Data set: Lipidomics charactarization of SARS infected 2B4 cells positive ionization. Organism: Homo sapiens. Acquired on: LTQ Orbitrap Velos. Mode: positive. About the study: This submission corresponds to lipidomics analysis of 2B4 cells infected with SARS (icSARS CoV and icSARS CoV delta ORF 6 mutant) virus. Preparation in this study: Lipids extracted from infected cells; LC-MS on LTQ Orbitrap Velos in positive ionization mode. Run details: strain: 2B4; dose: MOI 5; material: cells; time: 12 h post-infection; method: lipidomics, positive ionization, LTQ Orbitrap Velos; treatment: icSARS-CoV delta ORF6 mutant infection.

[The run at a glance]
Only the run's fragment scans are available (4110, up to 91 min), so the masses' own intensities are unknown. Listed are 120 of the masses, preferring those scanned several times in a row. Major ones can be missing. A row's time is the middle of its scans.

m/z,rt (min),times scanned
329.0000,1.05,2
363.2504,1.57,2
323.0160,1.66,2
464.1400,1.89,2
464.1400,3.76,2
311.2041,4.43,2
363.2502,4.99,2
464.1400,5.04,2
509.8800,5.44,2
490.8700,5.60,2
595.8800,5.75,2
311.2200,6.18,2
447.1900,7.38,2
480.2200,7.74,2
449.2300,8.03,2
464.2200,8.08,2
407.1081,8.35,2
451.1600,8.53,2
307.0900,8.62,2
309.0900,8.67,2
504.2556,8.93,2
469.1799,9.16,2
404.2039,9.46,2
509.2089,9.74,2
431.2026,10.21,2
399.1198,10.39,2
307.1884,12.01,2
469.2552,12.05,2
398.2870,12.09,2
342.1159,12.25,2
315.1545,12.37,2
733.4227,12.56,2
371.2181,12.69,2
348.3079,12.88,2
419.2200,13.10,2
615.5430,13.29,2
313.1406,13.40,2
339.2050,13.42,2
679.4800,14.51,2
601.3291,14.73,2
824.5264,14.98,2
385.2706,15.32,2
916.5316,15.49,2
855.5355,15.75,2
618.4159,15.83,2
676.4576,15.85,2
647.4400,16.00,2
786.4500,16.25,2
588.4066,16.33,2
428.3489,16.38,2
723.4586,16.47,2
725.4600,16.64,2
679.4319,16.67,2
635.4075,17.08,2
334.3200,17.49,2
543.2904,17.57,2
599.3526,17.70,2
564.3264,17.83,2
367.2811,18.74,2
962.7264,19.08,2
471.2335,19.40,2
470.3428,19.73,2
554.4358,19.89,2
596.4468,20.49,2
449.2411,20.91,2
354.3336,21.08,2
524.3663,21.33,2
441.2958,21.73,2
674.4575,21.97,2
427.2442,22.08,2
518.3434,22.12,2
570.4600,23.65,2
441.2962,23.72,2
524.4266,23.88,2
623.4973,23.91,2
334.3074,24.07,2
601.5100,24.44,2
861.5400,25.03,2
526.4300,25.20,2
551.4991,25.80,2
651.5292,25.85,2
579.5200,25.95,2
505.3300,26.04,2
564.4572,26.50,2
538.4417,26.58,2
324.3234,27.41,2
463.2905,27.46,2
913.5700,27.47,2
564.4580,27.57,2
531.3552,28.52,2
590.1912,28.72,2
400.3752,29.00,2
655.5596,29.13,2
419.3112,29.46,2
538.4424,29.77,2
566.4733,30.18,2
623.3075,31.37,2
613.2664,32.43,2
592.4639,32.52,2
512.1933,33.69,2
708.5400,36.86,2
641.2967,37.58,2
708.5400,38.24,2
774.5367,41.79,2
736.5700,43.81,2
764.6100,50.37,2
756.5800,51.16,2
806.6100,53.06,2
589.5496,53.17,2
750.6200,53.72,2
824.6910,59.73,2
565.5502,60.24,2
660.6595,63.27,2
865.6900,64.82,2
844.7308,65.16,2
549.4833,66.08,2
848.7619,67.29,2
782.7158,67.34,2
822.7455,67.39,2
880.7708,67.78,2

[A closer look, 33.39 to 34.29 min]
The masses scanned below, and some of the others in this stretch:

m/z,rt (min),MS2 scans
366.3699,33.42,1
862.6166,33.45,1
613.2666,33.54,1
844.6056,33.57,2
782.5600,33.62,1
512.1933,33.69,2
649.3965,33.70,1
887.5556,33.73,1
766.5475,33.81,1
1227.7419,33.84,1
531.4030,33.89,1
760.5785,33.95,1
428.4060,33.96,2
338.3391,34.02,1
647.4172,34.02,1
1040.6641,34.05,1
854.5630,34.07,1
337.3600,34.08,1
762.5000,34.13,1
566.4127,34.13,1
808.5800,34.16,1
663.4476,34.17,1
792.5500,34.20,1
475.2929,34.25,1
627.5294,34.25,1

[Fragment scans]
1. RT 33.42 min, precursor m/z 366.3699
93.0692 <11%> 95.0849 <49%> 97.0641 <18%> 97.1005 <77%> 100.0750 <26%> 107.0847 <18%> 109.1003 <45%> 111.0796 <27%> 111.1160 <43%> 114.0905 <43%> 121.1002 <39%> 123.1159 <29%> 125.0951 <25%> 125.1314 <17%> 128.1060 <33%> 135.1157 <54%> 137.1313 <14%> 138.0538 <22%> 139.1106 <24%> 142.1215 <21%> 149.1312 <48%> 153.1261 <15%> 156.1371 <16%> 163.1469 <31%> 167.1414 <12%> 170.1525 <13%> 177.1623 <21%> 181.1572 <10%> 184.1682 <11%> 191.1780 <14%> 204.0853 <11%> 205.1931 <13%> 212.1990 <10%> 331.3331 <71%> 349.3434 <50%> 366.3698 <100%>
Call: C24H48NO+; most likely C24H47NO as [M+H]+. No structure assigned. Confidence 0.97.
Fragment ions:
m/z 93.0692 C7H9+
m/z 95.0849 C7H11+
m/z 97.0641 C6H9O+
m/z 97.1005 C7H13+
m/z 100.0750 C5H10NO+
m/z 107.0847 C8H11+
m/z 109.1003 C8H13+
m/z 111.0796 C7H11O+
m/z 111.1160 C8H15+
m/z 114.0905 C6H12NO+
m/z 121.1002 C9H13+
m/z 123.1159 C9H15+
m/z 125.0951 C8H13O+
m/z 125.1314 C9H17+
m/z 128.1060 C7H14NO+
m/z 135.1157 C10H15+
m/z 137.1313 C10H17+
m/z 139.1106 C9H15O+
m/z 142.1215 C8H16NO+
m/z 149.1312 C11H17+
m/z 153.1261 C10H17O+
m/z 156.1371 C9H18NO+
m/z 163.1469 C12H19+
m/z 167.1414 C11H19O+
m/z 170.1525 C10H20NO+
m/z 177.1623 C13H21+
m/z 181.1572 C12H21O+
m/z 184.1682 C11H22NO+
m/z 191.1780 C14H23+
m/z 212.1990 C13H26NO+
m/z 331.3331 C24H43+ (H2O + NH3 lost)
m/z 349.3434 C24H45O+ (NH3 lost)
m/z 366.3698 C24H48NO+ precursor

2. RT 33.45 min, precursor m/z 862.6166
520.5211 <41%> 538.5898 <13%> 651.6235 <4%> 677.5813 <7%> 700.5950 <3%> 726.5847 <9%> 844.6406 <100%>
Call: Ion formula probably C46H88NO13+. This scan alone may not settle the call. Much of the strong signal is not assigned to this ion.

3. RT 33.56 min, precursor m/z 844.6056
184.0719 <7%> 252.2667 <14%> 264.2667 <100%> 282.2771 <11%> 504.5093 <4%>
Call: C46H86NO12+; most likely C46H87NO13 as [M+H-H2O]+. No structure assigned. Confidence 0.98. Class: Sphingolipids.
Fragment ions:
m/z 252.2667 C17H34N+
m/z 264.2667 C18H34N+
m/z 282.2771 C18H36NO+

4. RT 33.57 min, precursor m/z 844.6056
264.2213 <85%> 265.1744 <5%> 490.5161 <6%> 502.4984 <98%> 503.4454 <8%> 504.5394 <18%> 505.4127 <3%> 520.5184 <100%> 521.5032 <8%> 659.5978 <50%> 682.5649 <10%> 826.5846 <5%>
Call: Ion formula C46H86NO12+; adduct and structure open. This scan alone may not settle the call.

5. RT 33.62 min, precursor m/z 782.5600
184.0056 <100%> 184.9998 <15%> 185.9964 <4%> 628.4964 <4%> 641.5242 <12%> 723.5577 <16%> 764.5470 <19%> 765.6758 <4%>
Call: Ion formula probably C42H82NNaO8P+. Another ion of the same compound would help confirm this. Confidence 0.81.
Fragment ions:
m/z 628.4964 C34H72NNaO5P+
m/z 641.5242 C38H74O5P+
m/z 764.5470 C42H80NNaO7P+ (H2O lost)

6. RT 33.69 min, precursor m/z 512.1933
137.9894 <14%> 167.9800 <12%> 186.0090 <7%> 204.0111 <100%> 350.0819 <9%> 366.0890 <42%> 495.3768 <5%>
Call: Ion formula C20H34NO14+; adduct and structure open. This scan alone may not settle the call.

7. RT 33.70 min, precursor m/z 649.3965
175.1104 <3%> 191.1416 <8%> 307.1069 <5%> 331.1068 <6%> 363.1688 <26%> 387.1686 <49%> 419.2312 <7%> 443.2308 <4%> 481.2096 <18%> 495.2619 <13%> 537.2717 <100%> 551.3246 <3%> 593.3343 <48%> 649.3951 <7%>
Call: Precursor loses C4H8 to 593.3343. Formula candidates: C40H58O5P+, score 0.35.

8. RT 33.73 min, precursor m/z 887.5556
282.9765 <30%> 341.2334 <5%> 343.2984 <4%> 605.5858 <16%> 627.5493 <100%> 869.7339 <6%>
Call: Tentatively the lipid PI 38:4 (C47H83O13P, [M+H]+). This scan alone may not settle the call. Confidence 0.65.
Fragment ions:
m/z 627.5493 C38H75O6+

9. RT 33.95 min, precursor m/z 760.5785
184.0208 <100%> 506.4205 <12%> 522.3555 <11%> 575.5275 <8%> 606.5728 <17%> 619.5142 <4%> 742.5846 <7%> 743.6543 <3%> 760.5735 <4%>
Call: Ion formula C42H83NO8P+; adduct and structure open. This scan alone may not settle the call.

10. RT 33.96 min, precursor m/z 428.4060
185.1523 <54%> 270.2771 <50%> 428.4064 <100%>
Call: Ion formula C26H54NO3+; adduct and structure open. Confidence 0.91.
Fragment ions:
m/z 185.1523 C11H21O2+
m/z 270.2771 C17H36NO+
m/z 428.4064 C26H54NO3+ precursor

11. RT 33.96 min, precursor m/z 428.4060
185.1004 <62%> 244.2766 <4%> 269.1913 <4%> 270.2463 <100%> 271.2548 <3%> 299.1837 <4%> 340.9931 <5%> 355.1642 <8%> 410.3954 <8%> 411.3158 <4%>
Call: Ion formula probably C26H54NO3+.

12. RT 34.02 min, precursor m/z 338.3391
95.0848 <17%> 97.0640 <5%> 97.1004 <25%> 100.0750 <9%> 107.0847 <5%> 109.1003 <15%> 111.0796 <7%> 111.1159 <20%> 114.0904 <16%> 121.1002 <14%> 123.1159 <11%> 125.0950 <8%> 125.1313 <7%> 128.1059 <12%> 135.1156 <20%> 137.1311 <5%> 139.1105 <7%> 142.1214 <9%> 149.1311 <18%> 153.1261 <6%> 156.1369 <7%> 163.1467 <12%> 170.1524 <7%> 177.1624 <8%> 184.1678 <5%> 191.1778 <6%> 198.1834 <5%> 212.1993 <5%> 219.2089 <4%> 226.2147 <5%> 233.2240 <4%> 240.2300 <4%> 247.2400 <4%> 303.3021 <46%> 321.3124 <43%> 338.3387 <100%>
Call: C22H44NO+; most likely C22H43NO as [M+H]+. No structure assigned. Confidence 0.97. Class: Fatty Acyls.
Fragment ions:
m/z 95.0848 C7H11+
m/z 97.0640 C6H9O+
m/z 97.1004 C7H13+
m/z 100.0750 C5H10NO+
m/z 107.0847 C8H11+
m/z 109.1003 C8H13+
m/z 111.0796 C7H11O+
m/z 111.1159 C8H15+
m/z 114.0904 C6H12NO+
m/z 121.1002 C9H13+
m/z 123.1159 C9H15+
m/z 125.0950 C8H13O+
m/z 125.1313 C9H17+
m/z 128.1059 C7H14NO+
m/z 135.1156 C10H15+
m/z 137.1311 C10H17+
m/z 139.1105 C9H15O+
m/z 142.1214 C8H16NO+
m/z 149.1311 C11H17+
m/z 153.1261 C10H17O+
m/z 156.1369 C9H18NO+
m/z 163.1467 C12H19+
m/z 170.1524 C10H20NO+
m/z 177.1624 C13H21+
m/z 184.1678 C11H22NO+
m/z 198.1834 C12H24NO+
m/z 212.1993 C13H26NO+
m/z 226.2147 C14H28NO+
m/z 240.2300 C15H30NO+ (C7H14 lost)
m/z 303.3021 C22H39+ (H2O + NH3 lost)
m/z 321.3124 C22H41O+ (NH3 lost)
m/z 338.3387 C22H44NO+ precursor

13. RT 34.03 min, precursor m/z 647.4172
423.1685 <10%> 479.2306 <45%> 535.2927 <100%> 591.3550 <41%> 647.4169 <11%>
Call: Precursor loses C4H8 to 591.3550. Formula candidates: C30H63O14+, score 0.52. If right, neutral C30H62O14, [M+H]+. Assuming C30H63O14+: fragments: 591.3550 C26H55O14+, 535.2927 C22H47O14+, 479.2306 C18H39O14+, 423.1685 C14H31O14+.

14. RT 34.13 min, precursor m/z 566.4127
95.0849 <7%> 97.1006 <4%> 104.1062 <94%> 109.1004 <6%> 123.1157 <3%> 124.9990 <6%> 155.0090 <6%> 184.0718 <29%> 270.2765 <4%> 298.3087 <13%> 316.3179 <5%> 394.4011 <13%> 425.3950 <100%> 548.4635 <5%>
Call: Ion formula C29H61NO7P+; adduct and structure open. Confidence 1.00. Class: Glycerophospholipids.
Fragment ions:
m/z 95.0849 C7H11+
m/z 97.1006 C7H13+
m/z 104.1062 C5H14NO+
m/z 109.1004 C8H13+
m/z 124.9990 C2H6O4P+
m/z 155.0090 C3H8O5P+
m/z 184.0718 C5H15NO4P+
m/z 270.2765 C17H36NO+
m/z 298.3087 C19H40NO+
m/z 316.3179 C19H42NO2+
m/z 394.4011 C26H52NO+
m/z 425.3950 C27H53O3+

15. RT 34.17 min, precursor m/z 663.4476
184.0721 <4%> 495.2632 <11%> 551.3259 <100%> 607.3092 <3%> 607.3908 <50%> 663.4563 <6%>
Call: Likely Tris(2,4-di-tert-butylphenyl)phosphate, CC(C)(C)c1ccc(OP(=O)(Oc2ccc(C(C)(C)C)cc2C(C)(C)C)Oc2ccc(C(C)(C)C)cc2C(C)(C)C)c(C(C)(C)C)c1 or a close isomer (C42H63O4P, [M+H]+). Confidence 0.76. Class: Organic phosphoric acids and derivatives.
Fragment ions:
m/z 495.2632 C30H40O4P+
m/z 551.3259 C34H48O4P+
m/z 663.4563 C42H64O4P+ precursor
Ranked candidates for C42H63O4P [M+H]+:
Tris(2,4-di-tert-butylphenyl)phosphate, CC(C)(C)c1ccc(OP(=O)(Oc2ccc(C(C)(C)C)cc2C(C)(C)C)Oc2ccc(C(C)(C)C)cc2C(C)(C)C)c(C(C)(C)C)c1 38%
none of these 62%

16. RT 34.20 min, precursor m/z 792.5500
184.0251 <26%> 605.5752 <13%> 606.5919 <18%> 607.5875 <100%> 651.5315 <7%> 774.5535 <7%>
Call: Ion formula probably C45H79NO8P+. This scan alone may not settle the call.

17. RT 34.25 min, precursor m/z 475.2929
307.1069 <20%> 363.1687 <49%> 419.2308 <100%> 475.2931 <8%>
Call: Tentatively bis(2,4-ditert-butylphenyl) hydrogen phosphate, CC(C)(C)c1ccc(OP(=O)(O)Oc2ccc(C(C)(C)C)cc2C(C)(C)C)c(C(C)(C)C)c1 (C28H43O4P, [M+H]+). Confidence 0.54. Class: Organic phosphoric acids and derivatives. This scan alone may not settle the call.
Fragment ions:
m/z 307.1069 C16H20O4P+
m/z 363.1687 C20H28O4P+
m/z 419.2308 C24H36O4P+ (C4H8 lost)
m/z 475.2931 C28H44O4P+ precursor
Ranked candidates for C28H43O4P [M+H]+:
bis(2,4-ditert-butylphenyl) hydrogen phosphate, CC(C)(C)c1ccc(OP(=O)(O)Oc2ccc(C(C)(C)C)cc2C(C)(C)C)c(C(C)(C)C)c1 54%
none of these 46%

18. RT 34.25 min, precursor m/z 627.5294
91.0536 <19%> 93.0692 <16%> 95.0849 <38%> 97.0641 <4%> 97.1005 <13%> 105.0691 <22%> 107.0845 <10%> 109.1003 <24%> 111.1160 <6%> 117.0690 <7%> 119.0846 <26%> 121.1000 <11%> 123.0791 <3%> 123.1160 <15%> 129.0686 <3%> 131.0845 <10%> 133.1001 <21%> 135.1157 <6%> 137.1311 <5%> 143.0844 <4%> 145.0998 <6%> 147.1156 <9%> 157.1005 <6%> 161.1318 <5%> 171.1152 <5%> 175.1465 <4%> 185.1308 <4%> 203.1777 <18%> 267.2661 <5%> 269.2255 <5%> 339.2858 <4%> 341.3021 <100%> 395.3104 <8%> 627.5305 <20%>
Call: C41H71O4+; most likely C41H72O5 as [M+H-H2O]+. No structure assigned. Confidence 0.95. Class: Glycerolipids.
Fragment ions:
m/z 91.0536 C7H7+
m/z 93.0692 C7H9+
m/z 95.0849 C7H11+
m/z 97.1005 C7H13+
m/z 105.0691 C8H9+
m/z 107.0845 C8H11+
m/z 109.1003 C8H13+
m/z 111.1160 C8H15+
m/z 117.0690 C9H9+
m/z 119.0846 C9H11+
m/z 121.1000 C9H13+
m/z 123.1160 C9H15+
m/z 131.0845 C10H11+
m/z 133.1001 C10H13+
m/z 135.1157 C10H15+
m/z 137.1311 C10H17+
m/z 145.0998 C11H13+
m/z 147.1156 C11H15+
m/z 157.1005 C12H13+
m/z 161.1318 C12H17+
m/z 171.1152 C13H15+
m/z 203.1777 C15H23+
m/z 267.2661 C18H35O+
m/z 269.2255 C20H29+
m/z 339.2858 C21H39O3+
m/z 341.3021 C21H41O3+
m/z 627.5305 C41H71O4+ precursor

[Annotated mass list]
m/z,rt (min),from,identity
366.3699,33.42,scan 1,probably C24H47NO [M+H]+
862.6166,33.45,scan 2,tentatively C46H88NO13+ (the spectrum may be mixed)
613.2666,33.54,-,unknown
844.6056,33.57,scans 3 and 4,probably C46H87NO13 [M+H-H2O]+
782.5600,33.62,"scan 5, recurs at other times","tentatively C42H82NNaO8P+ (perhaps background, or a peak's tail)"
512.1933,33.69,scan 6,probably C20H34NO14+
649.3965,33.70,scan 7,unknown
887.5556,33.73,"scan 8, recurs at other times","tentatively PI 38:4, C47H83O13P [M+H]+ (perhaps background, or a peak's tail)"
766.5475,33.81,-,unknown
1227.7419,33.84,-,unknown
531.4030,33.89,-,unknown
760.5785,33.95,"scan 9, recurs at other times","probably C42H83NO8P+ (perhaps background, or a peak's tail)"
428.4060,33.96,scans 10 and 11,C26H54NO3+
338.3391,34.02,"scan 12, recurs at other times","probably C22H43NO [M+H]+ (perhaps background, or a peak's tail)"
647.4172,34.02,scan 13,unknown
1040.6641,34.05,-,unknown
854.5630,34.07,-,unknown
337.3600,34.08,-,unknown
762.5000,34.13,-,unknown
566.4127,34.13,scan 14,C29H61NO7P+
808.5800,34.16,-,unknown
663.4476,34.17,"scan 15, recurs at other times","likely Tris(2,4-di-tert-butylphenyl)phosphate or an isomer, C42H63O4P [M+H]+, usually a lab contaminant (perhaps background, or a peak's tail)"
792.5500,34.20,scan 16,tentatively C45H79NO8P+
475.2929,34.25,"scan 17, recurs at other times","tentatively bis(2,4-ditert-butylphenyl) hydrogen phosphate, C28H43O4P [M+H]+, usually a lab contaminant (perhaps background, or a peak's tail)"
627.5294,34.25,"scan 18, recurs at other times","probably C41H72O5 [M+H-H2O]+ (perhaps background, or a peak's tail)"